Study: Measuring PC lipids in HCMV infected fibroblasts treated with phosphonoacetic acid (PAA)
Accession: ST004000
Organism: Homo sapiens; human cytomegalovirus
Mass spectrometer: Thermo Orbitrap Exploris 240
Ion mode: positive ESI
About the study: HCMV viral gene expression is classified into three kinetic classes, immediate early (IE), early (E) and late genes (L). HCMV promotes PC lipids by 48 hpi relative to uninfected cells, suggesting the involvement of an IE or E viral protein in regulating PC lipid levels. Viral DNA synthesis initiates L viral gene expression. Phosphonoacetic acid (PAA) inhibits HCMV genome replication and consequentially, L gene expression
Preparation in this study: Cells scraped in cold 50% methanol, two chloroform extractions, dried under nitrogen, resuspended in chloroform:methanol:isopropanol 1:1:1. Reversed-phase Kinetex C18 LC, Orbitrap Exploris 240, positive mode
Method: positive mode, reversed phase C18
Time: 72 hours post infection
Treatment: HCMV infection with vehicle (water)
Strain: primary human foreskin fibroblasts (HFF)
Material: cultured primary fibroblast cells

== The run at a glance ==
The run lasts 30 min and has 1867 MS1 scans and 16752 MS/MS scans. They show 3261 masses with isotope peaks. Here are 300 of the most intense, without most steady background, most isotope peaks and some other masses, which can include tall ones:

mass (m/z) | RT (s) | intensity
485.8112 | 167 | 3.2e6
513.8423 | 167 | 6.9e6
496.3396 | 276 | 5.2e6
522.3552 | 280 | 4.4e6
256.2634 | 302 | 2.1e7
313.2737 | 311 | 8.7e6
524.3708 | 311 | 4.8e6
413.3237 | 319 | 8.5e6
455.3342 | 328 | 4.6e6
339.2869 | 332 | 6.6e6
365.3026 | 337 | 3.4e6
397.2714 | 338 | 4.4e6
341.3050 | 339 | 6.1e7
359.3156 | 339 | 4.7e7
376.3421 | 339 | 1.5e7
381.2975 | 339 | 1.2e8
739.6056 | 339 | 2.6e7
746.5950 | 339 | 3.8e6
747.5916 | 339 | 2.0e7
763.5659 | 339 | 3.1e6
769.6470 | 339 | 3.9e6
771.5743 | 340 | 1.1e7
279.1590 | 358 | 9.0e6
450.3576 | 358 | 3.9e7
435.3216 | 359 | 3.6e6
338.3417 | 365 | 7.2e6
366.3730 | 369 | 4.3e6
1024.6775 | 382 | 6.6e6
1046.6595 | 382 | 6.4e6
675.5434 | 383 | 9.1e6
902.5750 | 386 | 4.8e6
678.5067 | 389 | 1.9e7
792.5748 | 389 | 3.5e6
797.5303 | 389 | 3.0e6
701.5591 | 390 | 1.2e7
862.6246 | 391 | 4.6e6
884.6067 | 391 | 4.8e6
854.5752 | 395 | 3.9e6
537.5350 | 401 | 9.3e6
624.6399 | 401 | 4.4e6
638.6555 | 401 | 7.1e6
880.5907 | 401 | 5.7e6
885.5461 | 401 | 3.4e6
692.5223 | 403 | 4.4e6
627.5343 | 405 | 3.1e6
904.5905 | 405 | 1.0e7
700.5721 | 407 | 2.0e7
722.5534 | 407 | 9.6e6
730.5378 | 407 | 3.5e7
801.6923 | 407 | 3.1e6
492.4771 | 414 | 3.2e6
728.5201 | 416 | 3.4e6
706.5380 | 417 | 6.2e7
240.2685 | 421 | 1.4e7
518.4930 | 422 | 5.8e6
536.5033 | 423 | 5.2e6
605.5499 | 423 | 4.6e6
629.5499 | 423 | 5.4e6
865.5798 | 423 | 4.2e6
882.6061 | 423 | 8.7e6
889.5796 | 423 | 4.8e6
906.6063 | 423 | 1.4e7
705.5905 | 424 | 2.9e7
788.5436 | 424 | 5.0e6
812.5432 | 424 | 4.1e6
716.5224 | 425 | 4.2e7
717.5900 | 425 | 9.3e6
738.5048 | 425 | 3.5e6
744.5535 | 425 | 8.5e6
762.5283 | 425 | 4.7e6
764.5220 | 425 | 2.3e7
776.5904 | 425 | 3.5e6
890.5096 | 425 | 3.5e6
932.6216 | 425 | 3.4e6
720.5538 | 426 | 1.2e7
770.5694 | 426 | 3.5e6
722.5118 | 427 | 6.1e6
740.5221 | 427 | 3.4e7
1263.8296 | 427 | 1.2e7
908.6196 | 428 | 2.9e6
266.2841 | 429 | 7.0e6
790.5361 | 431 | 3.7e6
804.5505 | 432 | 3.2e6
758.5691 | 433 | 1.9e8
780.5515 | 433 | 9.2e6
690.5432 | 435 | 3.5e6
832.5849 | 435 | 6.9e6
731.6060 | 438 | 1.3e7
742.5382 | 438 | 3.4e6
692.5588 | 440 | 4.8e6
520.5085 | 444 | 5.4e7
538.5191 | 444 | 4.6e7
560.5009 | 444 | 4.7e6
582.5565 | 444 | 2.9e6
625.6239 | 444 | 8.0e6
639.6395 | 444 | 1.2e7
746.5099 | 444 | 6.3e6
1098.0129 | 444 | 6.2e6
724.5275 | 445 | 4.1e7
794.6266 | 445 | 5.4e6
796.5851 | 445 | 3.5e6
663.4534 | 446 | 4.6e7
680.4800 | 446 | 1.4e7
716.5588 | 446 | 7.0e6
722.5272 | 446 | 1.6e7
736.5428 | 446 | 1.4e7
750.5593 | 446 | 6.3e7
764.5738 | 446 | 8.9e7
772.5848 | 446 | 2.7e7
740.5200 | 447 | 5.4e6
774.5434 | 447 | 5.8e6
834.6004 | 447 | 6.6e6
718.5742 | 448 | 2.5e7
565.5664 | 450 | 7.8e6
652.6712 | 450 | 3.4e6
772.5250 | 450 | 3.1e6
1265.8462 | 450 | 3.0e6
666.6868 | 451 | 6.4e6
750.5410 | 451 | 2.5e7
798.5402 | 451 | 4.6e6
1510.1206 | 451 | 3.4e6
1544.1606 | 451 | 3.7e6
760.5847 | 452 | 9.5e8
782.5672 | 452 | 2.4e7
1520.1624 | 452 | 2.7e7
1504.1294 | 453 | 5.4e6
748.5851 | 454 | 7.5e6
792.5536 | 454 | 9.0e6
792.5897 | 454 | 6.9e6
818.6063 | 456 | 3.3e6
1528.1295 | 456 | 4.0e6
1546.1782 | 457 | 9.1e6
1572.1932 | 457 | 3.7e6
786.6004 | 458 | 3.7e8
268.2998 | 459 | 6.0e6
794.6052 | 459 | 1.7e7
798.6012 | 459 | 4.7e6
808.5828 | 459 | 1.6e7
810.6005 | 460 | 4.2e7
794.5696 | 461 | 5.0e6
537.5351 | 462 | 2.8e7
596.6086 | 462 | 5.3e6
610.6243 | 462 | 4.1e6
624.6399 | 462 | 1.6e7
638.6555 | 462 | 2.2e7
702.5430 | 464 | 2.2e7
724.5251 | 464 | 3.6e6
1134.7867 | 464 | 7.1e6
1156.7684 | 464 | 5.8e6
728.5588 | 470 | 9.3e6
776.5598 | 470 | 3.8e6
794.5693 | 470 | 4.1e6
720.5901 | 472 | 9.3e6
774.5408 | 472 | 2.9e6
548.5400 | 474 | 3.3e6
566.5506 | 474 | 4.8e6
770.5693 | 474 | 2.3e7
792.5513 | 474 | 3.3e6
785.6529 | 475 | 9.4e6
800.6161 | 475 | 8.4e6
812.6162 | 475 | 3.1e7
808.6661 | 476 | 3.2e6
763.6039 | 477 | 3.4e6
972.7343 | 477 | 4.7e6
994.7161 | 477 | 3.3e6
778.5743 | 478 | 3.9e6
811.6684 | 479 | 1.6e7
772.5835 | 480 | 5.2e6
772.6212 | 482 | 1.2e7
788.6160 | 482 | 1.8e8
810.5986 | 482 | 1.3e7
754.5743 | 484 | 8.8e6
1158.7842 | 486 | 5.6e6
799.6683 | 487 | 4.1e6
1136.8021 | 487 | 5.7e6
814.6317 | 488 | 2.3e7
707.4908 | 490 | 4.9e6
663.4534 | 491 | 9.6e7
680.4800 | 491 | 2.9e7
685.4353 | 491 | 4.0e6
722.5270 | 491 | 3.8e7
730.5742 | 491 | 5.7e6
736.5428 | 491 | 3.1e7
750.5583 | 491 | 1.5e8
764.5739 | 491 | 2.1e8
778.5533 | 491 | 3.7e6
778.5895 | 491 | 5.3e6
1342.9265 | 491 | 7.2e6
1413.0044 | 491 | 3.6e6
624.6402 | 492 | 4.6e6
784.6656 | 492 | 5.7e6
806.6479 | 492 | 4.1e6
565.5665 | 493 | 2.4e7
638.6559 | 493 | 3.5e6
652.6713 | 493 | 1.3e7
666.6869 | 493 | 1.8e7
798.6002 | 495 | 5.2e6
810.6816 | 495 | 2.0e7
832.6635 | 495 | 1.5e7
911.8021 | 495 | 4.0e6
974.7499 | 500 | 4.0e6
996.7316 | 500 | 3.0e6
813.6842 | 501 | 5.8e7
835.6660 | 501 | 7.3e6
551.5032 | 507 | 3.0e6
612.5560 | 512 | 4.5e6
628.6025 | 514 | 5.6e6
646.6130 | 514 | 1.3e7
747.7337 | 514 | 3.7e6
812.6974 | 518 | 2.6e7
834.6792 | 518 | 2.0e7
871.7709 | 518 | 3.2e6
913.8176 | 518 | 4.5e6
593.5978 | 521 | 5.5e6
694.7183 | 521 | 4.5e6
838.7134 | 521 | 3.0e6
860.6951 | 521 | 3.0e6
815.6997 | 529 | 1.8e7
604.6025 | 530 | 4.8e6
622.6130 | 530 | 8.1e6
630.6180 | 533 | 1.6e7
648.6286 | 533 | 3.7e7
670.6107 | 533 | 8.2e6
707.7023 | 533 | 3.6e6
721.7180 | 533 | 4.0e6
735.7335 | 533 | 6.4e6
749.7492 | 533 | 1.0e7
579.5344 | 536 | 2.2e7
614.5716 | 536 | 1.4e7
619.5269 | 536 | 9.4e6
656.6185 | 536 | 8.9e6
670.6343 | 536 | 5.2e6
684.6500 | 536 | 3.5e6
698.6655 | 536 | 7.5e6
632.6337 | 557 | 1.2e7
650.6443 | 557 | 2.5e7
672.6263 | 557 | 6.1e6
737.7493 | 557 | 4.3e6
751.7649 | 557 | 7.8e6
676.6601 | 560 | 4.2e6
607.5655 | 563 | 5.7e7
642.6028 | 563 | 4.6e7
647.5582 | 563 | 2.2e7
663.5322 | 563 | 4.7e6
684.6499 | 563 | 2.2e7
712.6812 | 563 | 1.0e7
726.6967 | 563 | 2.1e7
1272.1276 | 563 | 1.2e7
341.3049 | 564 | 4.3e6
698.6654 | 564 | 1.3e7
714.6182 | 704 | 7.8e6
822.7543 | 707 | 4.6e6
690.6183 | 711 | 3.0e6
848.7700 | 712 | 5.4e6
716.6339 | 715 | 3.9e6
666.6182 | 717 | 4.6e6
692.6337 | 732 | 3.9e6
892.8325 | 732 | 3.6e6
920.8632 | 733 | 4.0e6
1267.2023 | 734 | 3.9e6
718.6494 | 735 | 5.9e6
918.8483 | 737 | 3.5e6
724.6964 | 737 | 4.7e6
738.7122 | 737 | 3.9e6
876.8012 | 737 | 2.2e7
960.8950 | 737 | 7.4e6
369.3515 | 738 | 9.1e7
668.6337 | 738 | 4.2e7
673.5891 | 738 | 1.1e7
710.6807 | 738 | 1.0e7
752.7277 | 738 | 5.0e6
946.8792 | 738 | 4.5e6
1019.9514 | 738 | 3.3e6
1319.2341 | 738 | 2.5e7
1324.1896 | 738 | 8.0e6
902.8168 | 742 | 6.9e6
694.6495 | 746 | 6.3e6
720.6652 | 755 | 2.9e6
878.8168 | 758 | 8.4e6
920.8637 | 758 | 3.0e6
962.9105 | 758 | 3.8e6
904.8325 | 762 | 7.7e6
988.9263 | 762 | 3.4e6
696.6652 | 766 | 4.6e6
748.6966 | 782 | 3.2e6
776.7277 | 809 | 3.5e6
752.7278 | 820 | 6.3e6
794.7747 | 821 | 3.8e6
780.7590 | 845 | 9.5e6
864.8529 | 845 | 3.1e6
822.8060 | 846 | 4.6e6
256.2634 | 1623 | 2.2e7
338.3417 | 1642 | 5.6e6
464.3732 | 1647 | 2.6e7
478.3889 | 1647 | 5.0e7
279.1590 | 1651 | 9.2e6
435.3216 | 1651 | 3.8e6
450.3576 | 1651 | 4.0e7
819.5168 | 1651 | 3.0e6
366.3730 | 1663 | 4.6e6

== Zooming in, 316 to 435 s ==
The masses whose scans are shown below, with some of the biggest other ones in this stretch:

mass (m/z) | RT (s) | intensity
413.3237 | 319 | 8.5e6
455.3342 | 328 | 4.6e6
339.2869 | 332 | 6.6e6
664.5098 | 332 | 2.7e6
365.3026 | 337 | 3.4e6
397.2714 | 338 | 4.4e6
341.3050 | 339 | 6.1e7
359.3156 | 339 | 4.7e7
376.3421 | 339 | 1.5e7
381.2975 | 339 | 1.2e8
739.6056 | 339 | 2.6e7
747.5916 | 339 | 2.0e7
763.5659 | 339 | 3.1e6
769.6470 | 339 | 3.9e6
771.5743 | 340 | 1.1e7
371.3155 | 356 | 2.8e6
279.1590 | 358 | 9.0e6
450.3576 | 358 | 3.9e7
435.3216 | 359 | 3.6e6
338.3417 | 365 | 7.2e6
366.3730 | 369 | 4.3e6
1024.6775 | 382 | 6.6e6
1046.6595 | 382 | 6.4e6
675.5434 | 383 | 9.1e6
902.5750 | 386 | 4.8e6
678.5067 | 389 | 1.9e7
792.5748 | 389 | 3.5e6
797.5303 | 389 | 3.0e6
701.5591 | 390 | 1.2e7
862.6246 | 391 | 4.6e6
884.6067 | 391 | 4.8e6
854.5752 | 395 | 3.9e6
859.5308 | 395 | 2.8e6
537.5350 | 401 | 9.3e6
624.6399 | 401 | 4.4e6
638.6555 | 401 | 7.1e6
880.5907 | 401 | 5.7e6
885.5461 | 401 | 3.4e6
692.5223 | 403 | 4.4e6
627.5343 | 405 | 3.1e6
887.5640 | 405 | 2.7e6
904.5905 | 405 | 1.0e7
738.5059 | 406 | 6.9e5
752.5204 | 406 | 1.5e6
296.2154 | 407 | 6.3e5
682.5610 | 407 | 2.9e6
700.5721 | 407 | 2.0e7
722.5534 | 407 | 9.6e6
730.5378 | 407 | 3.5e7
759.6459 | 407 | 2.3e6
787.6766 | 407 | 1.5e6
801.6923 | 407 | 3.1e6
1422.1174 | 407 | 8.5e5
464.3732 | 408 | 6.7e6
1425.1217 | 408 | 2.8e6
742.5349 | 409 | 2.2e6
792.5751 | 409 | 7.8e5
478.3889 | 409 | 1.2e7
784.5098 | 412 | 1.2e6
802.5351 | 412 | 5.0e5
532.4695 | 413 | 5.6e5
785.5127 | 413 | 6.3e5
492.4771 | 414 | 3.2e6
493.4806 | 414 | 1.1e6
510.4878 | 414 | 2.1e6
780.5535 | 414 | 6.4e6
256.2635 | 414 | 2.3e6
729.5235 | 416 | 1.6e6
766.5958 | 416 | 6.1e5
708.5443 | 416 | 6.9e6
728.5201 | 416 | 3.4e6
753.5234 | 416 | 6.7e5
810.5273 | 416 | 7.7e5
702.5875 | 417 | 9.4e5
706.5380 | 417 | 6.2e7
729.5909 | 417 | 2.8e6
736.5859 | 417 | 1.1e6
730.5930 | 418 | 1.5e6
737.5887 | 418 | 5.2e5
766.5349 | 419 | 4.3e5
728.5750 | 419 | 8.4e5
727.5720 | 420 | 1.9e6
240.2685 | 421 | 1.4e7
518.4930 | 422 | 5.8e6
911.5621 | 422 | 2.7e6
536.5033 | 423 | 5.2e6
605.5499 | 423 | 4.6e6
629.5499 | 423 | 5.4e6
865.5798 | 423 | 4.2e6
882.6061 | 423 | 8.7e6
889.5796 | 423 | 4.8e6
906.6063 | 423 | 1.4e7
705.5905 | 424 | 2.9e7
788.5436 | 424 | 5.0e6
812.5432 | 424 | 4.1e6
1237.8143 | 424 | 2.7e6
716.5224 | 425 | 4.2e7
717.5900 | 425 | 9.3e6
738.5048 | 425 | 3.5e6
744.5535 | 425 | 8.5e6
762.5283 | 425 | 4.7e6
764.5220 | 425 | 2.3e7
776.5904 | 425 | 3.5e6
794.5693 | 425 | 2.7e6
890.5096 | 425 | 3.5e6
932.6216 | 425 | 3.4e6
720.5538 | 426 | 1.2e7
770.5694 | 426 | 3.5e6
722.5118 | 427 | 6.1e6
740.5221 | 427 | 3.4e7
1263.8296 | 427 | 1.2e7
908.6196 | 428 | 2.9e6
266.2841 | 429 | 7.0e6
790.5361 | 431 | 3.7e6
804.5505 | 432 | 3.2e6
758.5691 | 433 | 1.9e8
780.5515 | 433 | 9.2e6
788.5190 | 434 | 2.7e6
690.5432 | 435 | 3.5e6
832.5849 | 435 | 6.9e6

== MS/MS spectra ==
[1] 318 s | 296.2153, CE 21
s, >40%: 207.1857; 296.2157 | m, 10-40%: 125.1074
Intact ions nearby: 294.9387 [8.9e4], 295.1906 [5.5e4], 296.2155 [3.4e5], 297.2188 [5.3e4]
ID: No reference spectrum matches. Tentative formulas, best first: C16H30N3S+ 0.81. Under C16H30N3S+: fragment formulas: 207.1857 C13H23N2+, 125.1074 C7H13N2+.

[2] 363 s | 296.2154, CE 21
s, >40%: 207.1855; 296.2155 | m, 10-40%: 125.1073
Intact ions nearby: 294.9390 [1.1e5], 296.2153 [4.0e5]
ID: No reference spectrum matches. Tentative formulas, best first: C16H30N3S+ 0.63. Under C16H30N3S+: assigned product ions: 207.1855 C13H23N2+, 125.1073 C7H13N2+.

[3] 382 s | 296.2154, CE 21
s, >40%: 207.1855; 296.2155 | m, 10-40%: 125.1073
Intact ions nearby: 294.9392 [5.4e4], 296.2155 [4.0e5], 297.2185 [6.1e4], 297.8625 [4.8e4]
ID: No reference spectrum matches. Tentative formulas, best first: C16H30N3S+ 0.80. The first would be C16H29N3S as [M+H]+. Under C16H30N3S+: fragment formulas: 207.1855 C13H23N2+, 125.1073 C7H13N2+.

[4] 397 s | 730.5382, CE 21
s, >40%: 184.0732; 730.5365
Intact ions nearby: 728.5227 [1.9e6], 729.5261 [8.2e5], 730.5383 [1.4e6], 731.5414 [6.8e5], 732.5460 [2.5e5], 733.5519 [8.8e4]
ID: Ion formula C40H77NO8P+; adduct and structure open. (p = 0.99). Class: Glycerophospholipids.
Fragment ions: 730.5365 = precursor; 184.0732 = C5H15NO4P+

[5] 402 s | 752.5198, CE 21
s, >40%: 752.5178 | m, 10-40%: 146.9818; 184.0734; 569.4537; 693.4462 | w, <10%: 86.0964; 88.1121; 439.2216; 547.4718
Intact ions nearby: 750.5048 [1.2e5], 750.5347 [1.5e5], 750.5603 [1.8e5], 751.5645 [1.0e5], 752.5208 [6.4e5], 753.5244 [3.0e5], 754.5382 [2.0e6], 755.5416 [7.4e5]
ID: Likely formula C40H76NO8P ([M+Na]+, ion C40H76NNaO8P+). (p = 0.96). Class: Glycerophospholipids.
Fragment ions: 752.5178 = precursor; 693.4462 = C37H67NaO8P+ loss of C3H9N; 547.4718 = C35H63O4+; 439.2216 = C21H37NaO6P+; 146.9818 = C2H5NaO4P+; 88.1121 = C5H14N+; 86.0964 = C5H12N+

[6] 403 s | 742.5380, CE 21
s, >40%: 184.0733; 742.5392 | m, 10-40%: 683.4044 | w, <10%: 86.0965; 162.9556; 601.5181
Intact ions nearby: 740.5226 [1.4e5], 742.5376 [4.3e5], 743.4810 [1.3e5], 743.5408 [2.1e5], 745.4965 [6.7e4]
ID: Best ion formula, uncertain: C41H77NO8P+. (p = 0.88). Class: Glycerophospholipids.
Fragment ions: 742.5392 = precursor; 601.5181 = C39H69O4+; 184.0733 = C5H15NO4P+; 86.0965 = C5H12N+

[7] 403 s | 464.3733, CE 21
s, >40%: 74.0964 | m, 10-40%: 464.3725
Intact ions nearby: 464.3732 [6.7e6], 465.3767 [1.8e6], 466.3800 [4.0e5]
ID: Best ion formula, uncertain: C28H50NO4+. (p = 0.78).
Fragment ions: 464.3725 = precursor; 74.0964 = C4H12N+

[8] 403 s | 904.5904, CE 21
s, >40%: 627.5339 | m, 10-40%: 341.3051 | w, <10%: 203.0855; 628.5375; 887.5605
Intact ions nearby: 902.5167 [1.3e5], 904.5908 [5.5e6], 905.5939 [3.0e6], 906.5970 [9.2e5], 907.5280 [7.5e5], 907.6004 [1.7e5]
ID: Level 3: PI 38:4 | C47H83O13P | [M+NH4]+.
Fragment ions: 627.5339 = C41H71O4+; 341.3051 = C21H41O3+; 203.0855 = C16H11+

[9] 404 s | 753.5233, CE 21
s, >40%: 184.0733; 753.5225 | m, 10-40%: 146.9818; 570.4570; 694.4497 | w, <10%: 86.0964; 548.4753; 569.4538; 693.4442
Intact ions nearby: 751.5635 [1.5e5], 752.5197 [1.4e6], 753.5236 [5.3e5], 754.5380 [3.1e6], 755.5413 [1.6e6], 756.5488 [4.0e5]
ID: Best ion formula, uncertain: C40H76NNaO8P+. The selected precursor is its M+1 isotope peak. (p = 0.81)

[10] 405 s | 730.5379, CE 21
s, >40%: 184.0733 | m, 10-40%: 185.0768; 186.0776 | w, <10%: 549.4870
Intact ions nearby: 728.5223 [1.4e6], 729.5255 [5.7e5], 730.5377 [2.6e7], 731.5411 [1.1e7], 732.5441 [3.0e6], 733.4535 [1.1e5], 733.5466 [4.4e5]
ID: Appears at about the same time as scan 5, and together they fit one molecule, C40H76NO8P, as [M+Na]+ there and [M+H]+ here. [M+H]+ of PC 32:2, C40H76NO8P (rule-based lipid annotation).
Fragment ions: 549.4870 = C35H65O4+; 184.0733 = C5H15NO4P+

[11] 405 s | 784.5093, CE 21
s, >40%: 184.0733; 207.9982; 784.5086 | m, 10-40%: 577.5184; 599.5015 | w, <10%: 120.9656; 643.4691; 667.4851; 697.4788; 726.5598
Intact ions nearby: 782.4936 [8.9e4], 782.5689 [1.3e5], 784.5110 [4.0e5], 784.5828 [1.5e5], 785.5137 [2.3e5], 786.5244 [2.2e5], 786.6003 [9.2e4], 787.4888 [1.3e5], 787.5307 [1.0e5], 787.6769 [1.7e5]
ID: Likely formula C40H76NO10P ([M+Na]+, ion C40H76NNaO10P+). (p = 0.78).
Fragment ions: 784.5086 = precursor; 577.5184 = C37H69O4+; 207.9982 = C3H8NNaO6P+

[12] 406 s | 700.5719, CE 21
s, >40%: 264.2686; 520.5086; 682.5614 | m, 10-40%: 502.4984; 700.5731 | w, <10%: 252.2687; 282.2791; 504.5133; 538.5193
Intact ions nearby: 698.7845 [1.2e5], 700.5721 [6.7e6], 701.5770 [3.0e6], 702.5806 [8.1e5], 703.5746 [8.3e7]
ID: [M+H]+ of HexCer 18:1;O2/16:0, C40H77NO8 (rule-based lipid annotation).
Fragment ions: 700.5731 = precursor; 682.5614 = C40H76NO7+ loss of H2O; 538.5193 = C34H68NO3+; 520.5086 = C34H66NO2+; 504.5133 = C34H66NO+; 502.4984 = C34H64NO+; 282.2791 = C18H36NO+; 264.2686 = C18H34N+; 252.2687 = C17H34N+

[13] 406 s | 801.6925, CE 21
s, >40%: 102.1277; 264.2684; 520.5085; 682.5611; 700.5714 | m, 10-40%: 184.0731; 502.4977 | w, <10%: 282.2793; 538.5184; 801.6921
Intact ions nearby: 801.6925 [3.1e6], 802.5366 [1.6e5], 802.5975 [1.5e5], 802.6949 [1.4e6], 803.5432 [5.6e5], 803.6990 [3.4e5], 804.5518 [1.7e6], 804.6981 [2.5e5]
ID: Best ion formula, uncertain: C46H93N2O8+. (p = 0.83).
Fragment ions: 801.6921 = precursor; 700.5714 = C40H78NO8+; 538.5184 = C34H68NO3+; 520.5085 = C34H66NO2+; 282.2793 = C18H36NO+; 264.2684 = C18H34N+; 102.1277 = C6H16N+

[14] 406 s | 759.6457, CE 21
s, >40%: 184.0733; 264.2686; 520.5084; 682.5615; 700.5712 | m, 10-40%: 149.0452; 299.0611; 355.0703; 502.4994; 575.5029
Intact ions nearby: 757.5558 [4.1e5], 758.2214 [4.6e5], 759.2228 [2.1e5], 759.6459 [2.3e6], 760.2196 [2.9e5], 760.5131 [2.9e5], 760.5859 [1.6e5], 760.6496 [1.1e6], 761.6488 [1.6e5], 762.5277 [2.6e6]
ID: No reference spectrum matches. No confident formula. Precursor loses C3H9N to 700.5712.

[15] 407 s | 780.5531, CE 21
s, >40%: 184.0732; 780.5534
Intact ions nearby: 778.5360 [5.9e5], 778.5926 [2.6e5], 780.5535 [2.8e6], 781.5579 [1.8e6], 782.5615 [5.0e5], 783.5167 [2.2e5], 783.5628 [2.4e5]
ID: Likely formula C44H78NO8P ([M+H]+, ion C44H79NO8P+). (p = 1.00).
Fragment ions: 780.5534 = precursor; 184.0732 = C5H15NO4P+

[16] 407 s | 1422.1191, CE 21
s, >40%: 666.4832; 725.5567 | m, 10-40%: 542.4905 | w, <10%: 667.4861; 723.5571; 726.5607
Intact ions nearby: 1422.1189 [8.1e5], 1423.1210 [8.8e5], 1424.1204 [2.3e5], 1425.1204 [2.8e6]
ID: Ion formula C80H154N2NaO16+; adduct and structure open. This ion alone may not settle the call. Much of the strong signal is not assigned to this ion.

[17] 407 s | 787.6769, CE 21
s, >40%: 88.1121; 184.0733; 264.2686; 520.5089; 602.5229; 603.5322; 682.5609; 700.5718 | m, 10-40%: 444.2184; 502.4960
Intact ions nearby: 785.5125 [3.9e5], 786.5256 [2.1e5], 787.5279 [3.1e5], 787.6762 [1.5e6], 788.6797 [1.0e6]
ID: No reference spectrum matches. No confident formula.

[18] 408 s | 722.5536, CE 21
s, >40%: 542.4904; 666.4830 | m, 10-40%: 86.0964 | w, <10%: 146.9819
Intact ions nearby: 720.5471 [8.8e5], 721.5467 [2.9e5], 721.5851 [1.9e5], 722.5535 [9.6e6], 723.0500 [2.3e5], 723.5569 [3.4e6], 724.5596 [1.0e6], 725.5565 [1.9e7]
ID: Comes out with scan 12, and the two masses fit one molecule, C40H77NO8, as [M+H]+ there and [M+Na]+ here. The ion is then C40H77NNaO8+.

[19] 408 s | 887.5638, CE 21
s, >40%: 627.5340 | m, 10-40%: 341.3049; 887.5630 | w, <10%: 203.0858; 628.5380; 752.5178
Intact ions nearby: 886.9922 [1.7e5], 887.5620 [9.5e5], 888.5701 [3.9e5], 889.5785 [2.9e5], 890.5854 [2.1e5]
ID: Appears at about the same time as scan 8, and together they fit one molecule, C47H83O13P, as [M+NH4]+ there and [M+H]+ here. That would make the ion C47H84O13P+.
Fragment ions: 887.5630 = precursor; 627.5340 = C41H71O4+; 341.3049 = C21H41O3+; 203.0858 = C16H11+

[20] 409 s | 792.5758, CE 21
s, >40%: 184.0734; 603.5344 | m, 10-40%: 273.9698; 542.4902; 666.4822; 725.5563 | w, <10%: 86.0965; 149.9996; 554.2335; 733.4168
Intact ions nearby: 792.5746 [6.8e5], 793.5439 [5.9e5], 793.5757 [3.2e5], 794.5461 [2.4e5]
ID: Best ion formula, uncertain: C42H83NO10P+. (p = 0.82). Class: Glycerophospholipids. This scan alone may not settle the call.
Fragment ions: 603.5344 = C39H71O4+; 184.0734 = C5H15NO4P+

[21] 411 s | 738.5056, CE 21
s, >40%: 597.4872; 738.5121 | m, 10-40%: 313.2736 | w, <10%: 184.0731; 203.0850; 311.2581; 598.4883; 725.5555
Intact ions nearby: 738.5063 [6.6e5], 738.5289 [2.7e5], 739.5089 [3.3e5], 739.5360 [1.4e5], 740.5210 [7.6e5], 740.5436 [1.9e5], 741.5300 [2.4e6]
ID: Level 4: C41H73NO8P+.
Fragment ions: 738.5121 = precursor; 597.4872 = C39H65O4+; 313.2736 = C19H37O3+; 311.2581 = C19H35O3+; 203.0850 = C16H11+; 184.0731 = C5H15NO4P+

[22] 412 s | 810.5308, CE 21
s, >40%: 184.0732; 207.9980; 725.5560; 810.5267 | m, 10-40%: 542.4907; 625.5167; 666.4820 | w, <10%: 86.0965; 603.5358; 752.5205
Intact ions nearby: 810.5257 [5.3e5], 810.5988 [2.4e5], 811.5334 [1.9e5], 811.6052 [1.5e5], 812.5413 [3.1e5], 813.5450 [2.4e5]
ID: Likely formula C44H76NO10P ([M+H]+, ion C44H77NO10P+). This scan alone may not settle the call. (p = 0.71).
Fragment ions: 810.5267 = precursor; 752.5205 = C42H75NO8P+ loss of C2H2O2; 603.5358 = C39H71O4+; 184.0732 = C5H15NO4P+; 86.0965 = C5H12N+

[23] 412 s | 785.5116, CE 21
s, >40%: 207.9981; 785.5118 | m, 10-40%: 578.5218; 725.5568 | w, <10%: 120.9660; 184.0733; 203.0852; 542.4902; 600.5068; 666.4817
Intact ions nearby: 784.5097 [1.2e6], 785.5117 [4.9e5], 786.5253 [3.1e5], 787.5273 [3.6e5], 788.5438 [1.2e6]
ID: Best ion formula, uncertain: C44H75NaO8P+. This ion alone may not settle the call.

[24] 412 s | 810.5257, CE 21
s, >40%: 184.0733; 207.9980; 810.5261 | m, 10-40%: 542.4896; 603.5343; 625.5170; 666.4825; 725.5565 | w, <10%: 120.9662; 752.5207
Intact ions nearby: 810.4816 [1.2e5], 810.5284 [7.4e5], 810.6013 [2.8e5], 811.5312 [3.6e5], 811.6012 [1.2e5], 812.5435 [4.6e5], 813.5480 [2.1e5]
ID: Lipid PS 36:2 (C42H78NO10P, [M+Na]+); chains and positions are not fixed. This ion alone may not settle the call. (p = 0.93).
Fragment ions: 810.5261 = precursor; 666.4825 = C36H70NNaO6P+; 603.5343 = C39H71O4+; 542.4896 = C34H65NNaO2+; 207.9980 = C3H8NNaO6P+

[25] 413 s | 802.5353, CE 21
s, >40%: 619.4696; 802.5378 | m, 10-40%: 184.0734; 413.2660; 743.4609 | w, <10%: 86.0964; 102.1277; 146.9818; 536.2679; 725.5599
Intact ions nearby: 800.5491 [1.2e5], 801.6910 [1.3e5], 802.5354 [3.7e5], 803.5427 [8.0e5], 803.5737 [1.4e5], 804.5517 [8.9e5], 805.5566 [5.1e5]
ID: Appears at about the same time as scan 15, and the two masses fit one molecule, C44H78NO8P, as [M+H]+ there and [M+Na]+ here. Without that clue: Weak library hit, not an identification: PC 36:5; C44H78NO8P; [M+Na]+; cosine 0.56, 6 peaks. No confident formula. Precursor loses C3H9N to 743.4609.

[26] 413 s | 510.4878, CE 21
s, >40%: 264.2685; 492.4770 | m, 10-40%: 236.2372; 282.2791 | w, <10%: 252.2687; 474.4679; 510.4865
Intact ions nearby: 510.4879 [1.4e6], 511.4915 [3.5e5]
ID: ceramide; Cer 32:1;O2; C32H63NO3; [M+H]+.
Fragment ions: 510.4865 = precursor; 492.4770 = C32H62NO2+ loss of H2O; 474.4679 = C32H60NO+ loss of 2 H2O; 282.2791 = C18H36NO+; 264.2685 = C18H34N+; 252.2687 = C17H34N+; 236.2372 = C16H30N+

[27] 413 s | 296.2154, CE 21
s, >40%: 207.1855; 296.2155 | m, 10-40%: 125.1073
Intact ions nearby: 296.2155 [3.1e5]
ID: Best ion formula, uncertain: C16H30N3S+. (p = 0.56).
Fragment ions: 296.2155 = precursor; 207.1855 = C13H23N2+ loss of C3H7NS; 125.1073 = C7H13N2+

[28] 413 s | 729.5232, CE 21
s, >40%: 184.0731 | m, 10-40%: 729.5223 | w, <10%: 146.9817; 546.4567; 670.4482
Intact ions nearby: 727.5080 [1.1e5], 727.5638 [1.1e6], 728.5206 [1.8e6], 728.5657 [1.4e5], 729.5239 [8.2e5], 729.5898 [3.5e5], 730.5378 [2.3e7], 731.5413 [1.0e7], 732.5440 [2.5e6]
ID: A weak lead: PC 32:3, C40H74NO8P, [M+H]+. The selected precursor is its M+1 isotope peak. (p = 0.54)

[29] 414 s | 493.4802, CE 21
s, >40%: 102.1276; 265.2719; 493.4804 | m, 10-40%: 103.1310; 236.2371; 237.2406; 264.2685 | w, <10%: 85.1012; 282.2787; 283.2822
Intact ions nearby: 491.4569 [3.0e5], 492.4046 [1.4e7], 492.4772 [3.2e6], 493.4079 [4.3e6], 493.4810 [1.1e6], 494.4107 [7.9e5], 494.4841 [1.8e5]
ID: Probably Cer 32:1;O2, C32H63NO3, as [M+H-H2O]+. The selected precursor is its M+1 isotope peak. (p = 0.89) The spectrum may be mixed.

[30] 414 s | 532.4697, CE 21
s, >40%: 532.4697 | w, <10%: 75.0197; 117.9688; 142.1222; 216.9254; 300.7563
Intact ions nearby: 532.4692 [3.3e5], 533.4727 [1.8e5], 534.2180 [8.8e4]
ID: Appears at about the same time as scan 26, and together they fit one molecule, C32H63NO3, as [M+H]+ there and [M+Na]+ here. A weak lead: Cer 32:1;O2, C32H63NO3, [M+Na]+. This ion alone may not settle the call. (p = 0.61).
Fragment ions: 532.4697 = precursor; 142.1222 = C8H16NO+

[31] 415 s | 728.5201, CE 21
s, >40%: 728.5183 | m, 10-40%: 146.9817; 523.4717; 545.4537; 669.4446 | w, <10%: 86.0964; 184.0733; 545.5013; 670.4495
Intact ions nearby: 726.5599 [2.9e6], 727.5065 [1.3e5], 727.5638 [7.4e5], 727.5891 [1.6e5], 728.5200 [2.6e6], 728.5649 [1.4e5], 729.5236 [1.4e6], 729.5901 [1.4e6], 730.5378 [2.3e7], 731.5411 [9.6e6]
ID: Best ion formula, uncertain: C38H76NNaO8P+. (p = 0.86). Class: Glycerophospholipids.
Fragment ions: 728.5183 = precursor; 669.4446 = C35H67NaO8P+ loss of C3H9N; 545.4537 = C33H62NaO4+; 523.4717 = C33H63O4+; 146.9817 = C2H5NaO4P+; 86.0964 = C5H12N+

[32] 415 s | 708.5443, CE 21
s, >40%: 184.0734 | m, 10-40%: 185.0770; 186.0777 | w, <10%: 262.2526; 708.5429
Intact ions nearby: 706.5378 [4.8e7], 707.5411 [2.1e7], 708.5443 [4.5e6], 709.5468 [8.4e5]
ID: Best ion formula, uncertain: C38H77NO8P+. The selected precursor is its M+2 isotope peak. (p = 0.50)

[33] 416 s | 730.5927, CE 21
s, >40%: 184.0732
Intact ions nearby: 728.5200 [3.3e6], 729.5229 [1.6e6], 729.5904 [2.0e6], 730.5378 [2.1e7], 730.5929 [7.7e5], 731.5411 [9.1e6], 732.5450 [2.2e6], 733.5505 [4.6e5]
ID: Probably SM 36:2;O2, C41H81N2O6P, as [M+H]+. The selected precursor is its M+1 isotope peak. (p = 0.90) The spectrum may be mixed.

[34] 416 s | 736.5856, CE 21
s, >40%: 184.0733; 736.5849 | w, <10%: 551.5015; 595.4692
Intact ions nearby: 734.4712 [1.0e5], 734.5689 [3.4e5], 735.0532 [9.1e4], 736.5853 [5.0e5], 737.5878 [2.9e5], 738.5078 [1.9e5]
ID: A weak lead: PC O-32:0;O, C40H82NO8P, [M+H]+. (p = 0.80).
Fragment ions: 736.5849 = precursor; 595.4692 = C32H68O7P+; 184.0733 = C5H15NO4P+

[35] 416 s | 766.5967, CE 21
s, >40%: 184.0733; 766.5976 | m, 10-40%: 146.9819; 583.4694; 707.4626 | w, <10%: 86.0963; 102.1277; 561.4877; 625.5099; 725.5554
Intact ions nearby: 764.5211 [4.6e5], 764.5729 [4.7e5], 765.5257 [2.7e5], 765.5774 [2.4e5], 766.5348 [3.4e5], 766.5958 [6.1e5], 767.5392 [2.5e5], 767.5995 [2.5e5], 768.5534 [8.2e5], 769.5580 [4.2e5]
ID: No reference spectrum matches. No confident formula.

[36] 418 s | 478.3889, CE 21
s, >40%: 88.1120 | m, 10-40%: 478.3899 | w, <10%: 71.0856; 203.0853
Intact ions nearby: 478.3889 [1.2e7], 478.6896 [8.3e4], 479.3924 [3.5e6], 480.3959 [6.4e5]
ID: Best ion formula, uncertain: C29H52NO4+. (p = 0.74).
Fragment ions: 478.3899 = precursor; 88.1120 = C5H14N+; 71.0856 = C5H11+

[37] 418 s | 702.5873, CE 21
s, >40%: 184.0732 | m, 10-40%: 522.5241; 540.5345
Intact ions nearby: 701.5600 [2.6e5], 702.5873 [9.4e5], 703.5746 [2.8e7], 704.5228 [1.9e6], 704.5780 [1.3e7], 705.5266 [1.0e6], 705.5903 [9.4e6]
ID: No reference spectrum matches. No confident formula. Precursor loses C6H10O5 to 540.5345, C6H12O6 to 522.5241.

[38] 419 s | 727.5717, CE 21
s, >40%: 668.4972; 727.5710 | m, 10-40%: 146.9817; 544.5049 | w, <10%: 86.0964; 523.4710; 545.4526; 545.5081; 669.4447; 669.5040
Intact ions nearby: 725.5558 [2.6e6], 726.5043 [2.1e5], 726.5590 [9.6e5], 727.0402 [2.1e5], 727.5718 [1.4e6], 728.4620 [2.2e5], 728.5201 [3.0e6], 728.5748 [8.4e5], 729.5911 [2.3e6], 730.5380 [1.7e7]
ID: Likely formula C39H81N2O6P ([M+Na]+, ion C39H81N2NaO6P+). (p = 0.88).
Fragment ions: 727.5710 = precursor; 668.4972 = C36H72NNaO6P+ loss of C3H9N; 544.5049 = C34H67NNaO2+; 146.9817 = C2H5NaO4P+; 86.0964 = C5H12N+

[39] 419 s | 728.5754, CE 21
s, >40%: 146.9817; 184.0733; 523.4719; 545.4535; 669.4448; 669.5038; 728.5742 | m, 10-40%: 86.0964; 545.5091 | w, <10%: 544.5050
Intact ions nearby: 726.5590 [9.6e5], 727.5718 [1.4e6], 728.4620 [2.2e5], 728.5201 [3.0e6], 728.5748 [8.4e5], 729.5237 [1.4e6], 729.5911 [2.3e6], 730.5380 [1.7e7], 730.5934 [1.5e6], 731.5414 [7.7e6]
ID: Best ion formula, uncertain: C39H81N2NaO6P+. The selected precursor is its M+1 isotope peak. The spectrum may be mixed.

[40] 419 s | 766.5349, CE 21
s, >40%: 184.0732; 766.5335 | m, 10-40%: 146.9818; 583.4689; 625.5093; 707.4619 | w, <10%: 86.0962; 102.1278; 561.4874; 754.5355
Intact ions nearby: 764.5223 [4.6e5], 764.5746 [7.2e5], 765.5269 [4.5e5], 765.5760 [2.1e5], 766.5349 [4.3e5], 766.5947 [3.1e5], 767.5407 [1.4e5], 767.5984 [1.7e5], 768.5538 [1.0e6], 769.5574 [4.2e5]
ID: Ion formula C41H78NNaO8P+; adduct and structure open. This ion alone may not settle the call. (p = 0.96).
Fragment ions: 766.5335 = precursor; 707.4619 = C38H69NaO8P+ loss of C3H9N; 561.4874 = C36H65O4+; 146.9818 = C2H5NaO4P+; 102.1278 = C6H16N+; 86.0962 = C5H12N+

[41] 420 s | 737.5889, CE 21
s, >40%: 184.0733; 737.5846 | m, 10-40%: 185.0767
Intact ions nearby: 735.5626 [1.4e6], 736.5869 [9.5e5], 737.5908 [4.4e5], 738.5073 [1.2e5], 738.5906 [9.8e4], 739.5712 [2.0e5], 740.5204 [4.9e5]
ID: A weak lead: PC O-32:0;O, C40H82NO8P, [M+H]+. The selected precursor is its M+1 isotope peak. (p = 0.77)

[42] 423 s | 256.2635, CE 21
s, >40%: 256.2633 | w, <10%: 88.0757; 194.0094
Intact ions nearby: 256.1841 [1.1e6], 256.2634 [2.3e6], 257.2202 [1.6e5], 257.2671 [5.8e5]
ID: Ion formula C16H34NO+; adduct and structure open. Possibly formed in the source.

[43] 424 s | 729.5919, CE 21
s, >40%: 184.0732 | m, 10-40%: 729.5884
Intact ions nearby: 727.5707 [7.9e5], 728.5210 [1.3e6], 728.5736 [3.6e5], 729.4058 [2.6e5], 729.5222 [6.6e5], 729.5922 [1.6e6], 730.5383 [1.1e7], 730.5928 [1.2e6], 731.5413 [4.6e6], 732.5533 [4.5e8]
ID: Lipid SM 36:2;O2 (C41H81N2O6P, [M+H]+); chains and positions are not fixed. (p = 0.98).
Fragment ions: 729.5884 = precursor; 184.0732 = C5H15NO4P+

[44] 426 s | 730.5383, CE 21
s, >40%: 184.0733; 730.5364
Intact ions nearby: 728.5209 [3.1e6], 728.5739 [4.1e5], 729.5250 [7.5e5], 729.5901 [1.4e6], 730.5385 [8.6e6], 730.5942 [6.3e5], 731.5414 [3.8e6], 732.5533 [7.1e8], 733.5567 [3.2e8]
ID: This mass peaks at the same time as that of scan 5, and the two masses fit one molecule, C40H76NO8P, as [M+Na]+ there and [M+H]+ here. That would make the ion C40H77NO8P+.
Fragment ions: 730.5364 = precursor; 184.0733 = C5H15NO4P+

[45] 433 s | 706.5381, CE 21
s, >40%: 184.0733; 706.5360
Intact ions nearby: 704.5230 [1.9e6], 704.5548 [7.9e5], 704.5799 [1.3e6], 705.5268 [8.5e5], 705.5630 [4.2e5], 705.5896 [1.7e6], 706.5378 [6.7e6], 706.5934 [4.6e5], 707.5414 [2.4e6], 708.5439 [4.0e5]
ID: Probably PC 30:0, C38H76NO8P, as [M+H]+. (p = 0.74).
Fragment ions: 706.5360 = precursor; 184.0733 = C5H15NO4P+

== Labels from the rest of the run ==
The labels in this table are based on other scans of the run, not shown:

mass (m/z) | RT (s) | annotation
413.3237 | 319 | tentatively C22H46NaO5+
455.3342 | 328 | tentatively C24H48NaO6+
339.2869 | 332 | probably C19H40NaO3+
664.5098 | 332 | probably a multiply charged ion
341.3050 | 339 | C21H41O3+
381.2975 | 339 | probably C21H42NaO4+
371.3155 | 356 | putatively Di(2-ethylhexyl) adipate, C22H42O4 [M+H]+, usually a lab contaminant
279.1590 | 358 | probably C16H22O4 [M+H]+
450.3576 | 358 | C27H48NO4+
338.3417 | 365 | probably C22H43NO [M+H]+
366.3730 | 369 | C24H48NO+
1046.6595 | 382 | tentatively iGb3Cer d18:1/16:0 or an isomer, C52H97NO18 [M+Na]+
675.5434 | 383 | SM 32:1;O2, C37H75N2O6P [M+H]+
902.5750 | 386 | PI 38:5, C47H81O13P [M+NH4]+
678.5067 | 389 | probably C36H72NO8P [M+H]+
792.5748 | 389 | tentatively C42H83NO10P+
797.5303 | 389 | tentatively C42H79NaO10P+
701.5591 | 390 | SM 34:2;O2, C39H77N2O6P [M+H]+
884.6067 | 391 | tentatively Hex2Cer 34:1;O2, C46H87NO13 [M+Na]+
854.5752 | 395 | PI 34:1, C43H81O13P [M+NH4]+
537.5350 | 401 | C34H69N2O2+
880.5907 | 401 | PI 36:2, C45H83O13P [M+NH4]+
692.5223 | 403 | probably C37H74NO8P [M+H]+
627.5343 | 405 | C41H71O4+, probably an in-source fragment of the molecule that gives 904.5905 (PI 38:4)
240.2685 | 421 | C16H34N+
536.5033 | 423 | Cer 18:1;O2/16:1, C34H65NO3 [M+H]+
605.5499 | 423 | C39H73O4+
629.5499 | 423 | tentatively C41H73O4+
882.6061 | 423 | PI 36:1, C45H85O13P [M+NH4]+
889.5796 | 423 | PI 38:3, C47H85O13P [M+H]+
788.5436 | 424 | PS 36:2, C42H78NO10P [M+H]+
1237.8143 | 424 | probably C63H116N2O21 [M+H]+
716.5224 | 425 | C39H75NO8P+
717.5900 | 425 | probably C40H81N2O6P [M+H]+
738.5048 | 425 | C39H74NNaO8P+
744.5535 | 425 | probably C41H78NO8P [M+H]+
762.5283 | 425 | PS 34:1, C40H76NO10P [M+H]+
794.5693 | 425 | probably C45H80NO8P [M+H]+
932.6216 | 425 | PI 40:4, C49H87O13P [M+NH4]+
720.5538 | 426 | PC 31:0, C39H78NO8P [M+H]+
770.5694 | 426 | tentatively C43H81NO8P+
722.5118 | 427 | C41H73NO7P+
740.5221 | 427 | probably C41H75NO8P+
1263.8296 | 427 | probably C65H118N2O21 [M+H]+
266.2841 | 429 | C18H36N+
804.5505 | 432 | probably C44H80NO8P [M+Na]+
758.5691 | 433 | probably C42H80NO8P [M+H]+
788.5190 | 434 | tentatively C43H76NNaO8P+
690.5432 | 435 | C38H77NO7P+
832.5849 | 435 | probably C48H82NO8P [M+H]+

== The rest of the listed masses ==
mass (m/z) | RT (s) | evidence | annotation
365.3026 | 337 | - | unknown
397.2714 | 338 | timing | probably [M+K]+ of the molecule that gives 381.2975 (C21H42O4)
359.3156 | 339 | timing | probably [M+H]+ of the molecule that gives 381.2975 (C21H42O4)
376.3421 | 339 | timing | probably [M+NH4]+ of the molecule that gives 381.2975 (C21H42O4)
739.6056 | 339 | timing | probably [2M+Na]+ of the molecule that gives 381.2975 (C21H42O4)
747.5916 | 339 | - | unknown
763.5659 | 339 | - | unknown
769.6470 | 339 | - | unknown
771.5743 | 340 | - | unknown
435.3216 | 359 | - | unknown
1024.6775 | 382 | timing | probably [M+H]+ of the molecule that gives 1046.6595 (tentatively iGb3Cer d18:1/16:0 or an isomer)
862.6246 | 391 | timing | probably [M+H]+ of the molecule that gives 884.6067 (tentatively Hex2Cer 34:1;O2)
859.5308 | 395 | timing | probably [M+Na]+ of the molecule that gives 854.5752 (PI 34:1)
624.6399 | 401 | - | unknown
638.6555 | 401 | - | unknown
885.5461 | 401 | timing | probably [M+Na]+ of the molecule that gives 880.5907 (PI 36:2)
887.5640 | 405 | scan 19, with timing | probably [M+H]+ of the molecule that gives 904.5905 (PI 38:4)
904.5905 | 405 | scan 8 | PI 38:4, C47H83O13P [M+NH4]+
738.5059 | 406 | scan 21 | C41H73NO8P+
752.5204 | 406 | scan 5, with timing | probably [M+Na]+ of the molecule that gives 730.5378 (PC 32:2)
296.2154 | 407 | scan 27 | tentatively C16H30N3S+
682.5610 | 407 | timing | probably [M+H-H2O]+ of the molecule that gives 700.5721 (HexCer 18:1;O2/16:0)
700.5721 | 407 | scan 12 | HexCer 18:1;O2/16:0, C40H77NO8 [M+H]+
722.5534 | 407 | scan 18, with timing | probably [M+Na]+ of the molecule that gives 700.5721 (HexCer 18:1;O2/16:0)
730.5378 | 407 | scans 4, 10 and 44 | PC 32:2, C40H76NO8P [M+H]+
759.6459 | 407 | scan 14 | unknown
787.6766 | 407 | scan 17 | unknown
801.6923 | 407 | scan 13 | tentatively C46H93N2O8+
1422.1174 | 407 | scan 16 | probably C80H154N2NaO16+ (the spectrum may be mixed)
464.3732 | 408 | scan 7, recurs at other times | tentatively C28H50NO4+ (perhaps background, or a peak's tail)
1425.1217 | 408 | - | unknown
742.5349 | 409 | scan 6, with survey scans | probably an isotope peak of 741.5300, and not the ion that its scan alone suggests
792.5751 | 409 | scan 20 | tentatively C42H83NO10P+
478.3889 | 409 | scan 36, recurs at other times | tentatively C29H52NO4+ (perhaps background, or a peak's tail)
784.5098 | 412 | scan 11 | probably C40H76NO10P [M+Na]+
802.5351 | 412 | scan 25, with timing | probably [M+Na]+ of the molecule that gives 780.5535 (C44H78NO8P)
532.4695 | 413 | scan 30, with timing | probably [M+Na]+ of the molecule that gives 510.4878 (Cer 32:1;O2)
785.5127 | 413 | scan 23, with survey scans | probably an isotope peak of 784.5098, and not the ion that its scan alone suggests
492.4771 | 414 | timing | probably [M+H-H2O]+ of the molecule that gives 510.4878 (Cer 32:1;O2)
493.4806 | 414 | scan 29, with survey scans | probably an isotope peak of 492.4771
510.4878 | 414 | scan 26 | Cer 32:1;O2, C32H63NO3 [M+H]+
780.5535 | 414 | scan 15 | probably C44H78NO8P [M+H]+
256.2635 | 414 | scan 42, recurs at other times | probably C16H34NO+ (perhaps background, or a peak's tail)
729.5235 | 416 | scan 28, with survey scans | probably an isotope peak of 728.5201
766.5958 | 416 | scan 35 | unknown
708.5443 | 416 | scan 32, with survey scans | probably an isotope peak of 706.5380
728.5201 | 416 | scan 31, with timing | probably [M+Na]+ of the molecule that gives 706.5380 (likely PC 30:0)
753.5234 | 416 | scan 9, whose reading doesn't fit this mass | unknown
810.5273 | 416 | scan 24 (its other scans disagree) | likely PS 36:2, C42H78NO10P [M+Na]+
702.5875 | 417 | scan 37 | unknown
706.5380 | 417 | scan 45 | likely PC 30:0, C38H76NO8P [M+H]+
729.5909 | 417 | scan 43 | SM 36:2;O2, C41H81N2O6P [M+H]+
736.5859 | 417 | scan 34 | tentatively PC O-32:0;O, C40H82NO8P [M+H]+
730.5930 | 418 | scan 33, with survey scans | probably an isotope peak of 729.5909
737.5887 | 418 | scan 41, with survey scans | probably an isotope peak of 736.5859
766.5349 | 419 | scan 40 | probably C41H78NNaO8P+
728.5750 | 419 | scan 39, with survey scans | probably an isotope peak of 727.5720
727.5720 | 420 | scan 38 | probably C39H81N2O6P [M+Na]+
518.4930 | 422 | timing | probably [M+H-H2O]+ of the molecule that gives 536.5033 (Cer 18:1;O2/16:1)
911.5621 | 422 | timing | probably [M+Na]+ of the molecule that gives 889.5796 (PI 38:3)
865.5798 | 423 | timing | probably [M+H]+ of the molecule that gives 882.6061 (PI 36:1)
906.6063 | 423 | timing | probably [M+NH4]+ of the molecule that gives 889.5796 (PI 38:3)
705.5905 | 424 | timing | probably [M+H]+ of the molecule that gives 727.5720 (C39H81N2O6P)
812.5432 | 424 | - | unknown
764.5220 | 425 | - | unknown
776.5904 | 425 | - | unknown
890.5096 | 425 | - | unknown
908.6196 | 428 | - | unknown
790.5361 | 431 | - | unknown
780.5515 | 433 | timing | probably [M+Na]+ of the molecule that gives 758.5691 (C42H80NO8P)

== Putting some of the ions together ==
- At 339 s, 5 masses probably come from one molecule, C21H42O4: 381.2975 [M+Na]+, 359.3156 [M+H]+, 376.3421 [M+NH4]+, 397.2714 [M+K]+ and 739.6056 [2M+Na]+.
- At 382 s, 2 masses probably come from one molecule, tentatively iGb3Cer d18:1/16:0 or an isomer (C52H97NO18): 1046.6595 [M+Na]+ and 1024.6775 [M+H]+.
- At 391 s, 2 masses probably come from one molecule, tentatively Hex2Cer 34:1;O2 (C46H87NO13): 884.6067 [M+Na]+ and 862.6246 [M+H]+.
- At 395 s, 2 masses probably come from one molecule, PI 34:1 (C43H81O13P): 854.5752 [M+NH4]+ and 859.5308 [M+Na]+.
- At 401 s, 2 masses probably come from one molecule, PI 36:2 (C45H83O13P): 880.5907 [M+NH4]+ and 885.5461 [M+Na]+.
- At 405 s, 3 masses probably come from one molecule, PI 38:4 (C47H83O13P): 904.5905 [M+NH4]+, 887.5640 [M+H]+ and 627.5343 fragment.
- At 407 s, 2 masses probably come from one molecule, PC 32:2 (C40H76NO8P): 730.5378 [M+H]+ and 752.5204 [M+Na]+.
- At 407 s, 3 masses probably come from one molecule, HexCer 18:1;O2/16:0 (C40H77NO8): 700.5721 [M+H]+, 722.5534 [M+Na]+ and 682.5610 [M+H-H2O]+.
- At 414 s, 3 masses probably come from one molecule, Cer 32:1;O2 (C32H63NO3): 510.4878 [M+H]+, 532.4695 [M+Na]+ and 492.4771 [M+H-H2O]+.
- At 414 s, 2 masses probably come from one molecule, C44H78NO8P: 780.5535 [M+H]+ and 802.5351 [M+Na]+.
- At 417 s, 2 masses probably come from one molecule, likely PC 30:0 (C38H76NO8P): 706.5380 [M+H]+ and 728.5201 [M+Na]+.
- At 420 s, 2 masses probably come from one molecule, C39H81N2O6P: 727.5720 [M+Na]+ and 705.5905 [M+H]+.
- At 423 s, 2 masses probably come from one molecule, PI 36:1 (C45H85O13P): 882.6061 [M+NH4]+ and 865.5798 [M+H]+.
- At 423 s, 2 masses probably come from one molecule, Cer 18:1;O2/16:1 (C34H65NO3): 536.5033 [M+H]+ and 518.4930 [M+H-H2O]+.
- At 423 s, 3 masses probably come from one molecule, PI 38:3 (C47H85O13P): 889.5796 [M+H]+, 911.5621 [M+Na]+ and 906.6063 [M+NH4]+.
- At 433 s, 2 masses probably come from one molecule, C42H80NO8P: 758.5691 [M+H]+ and 780.5515 [M+Na]+.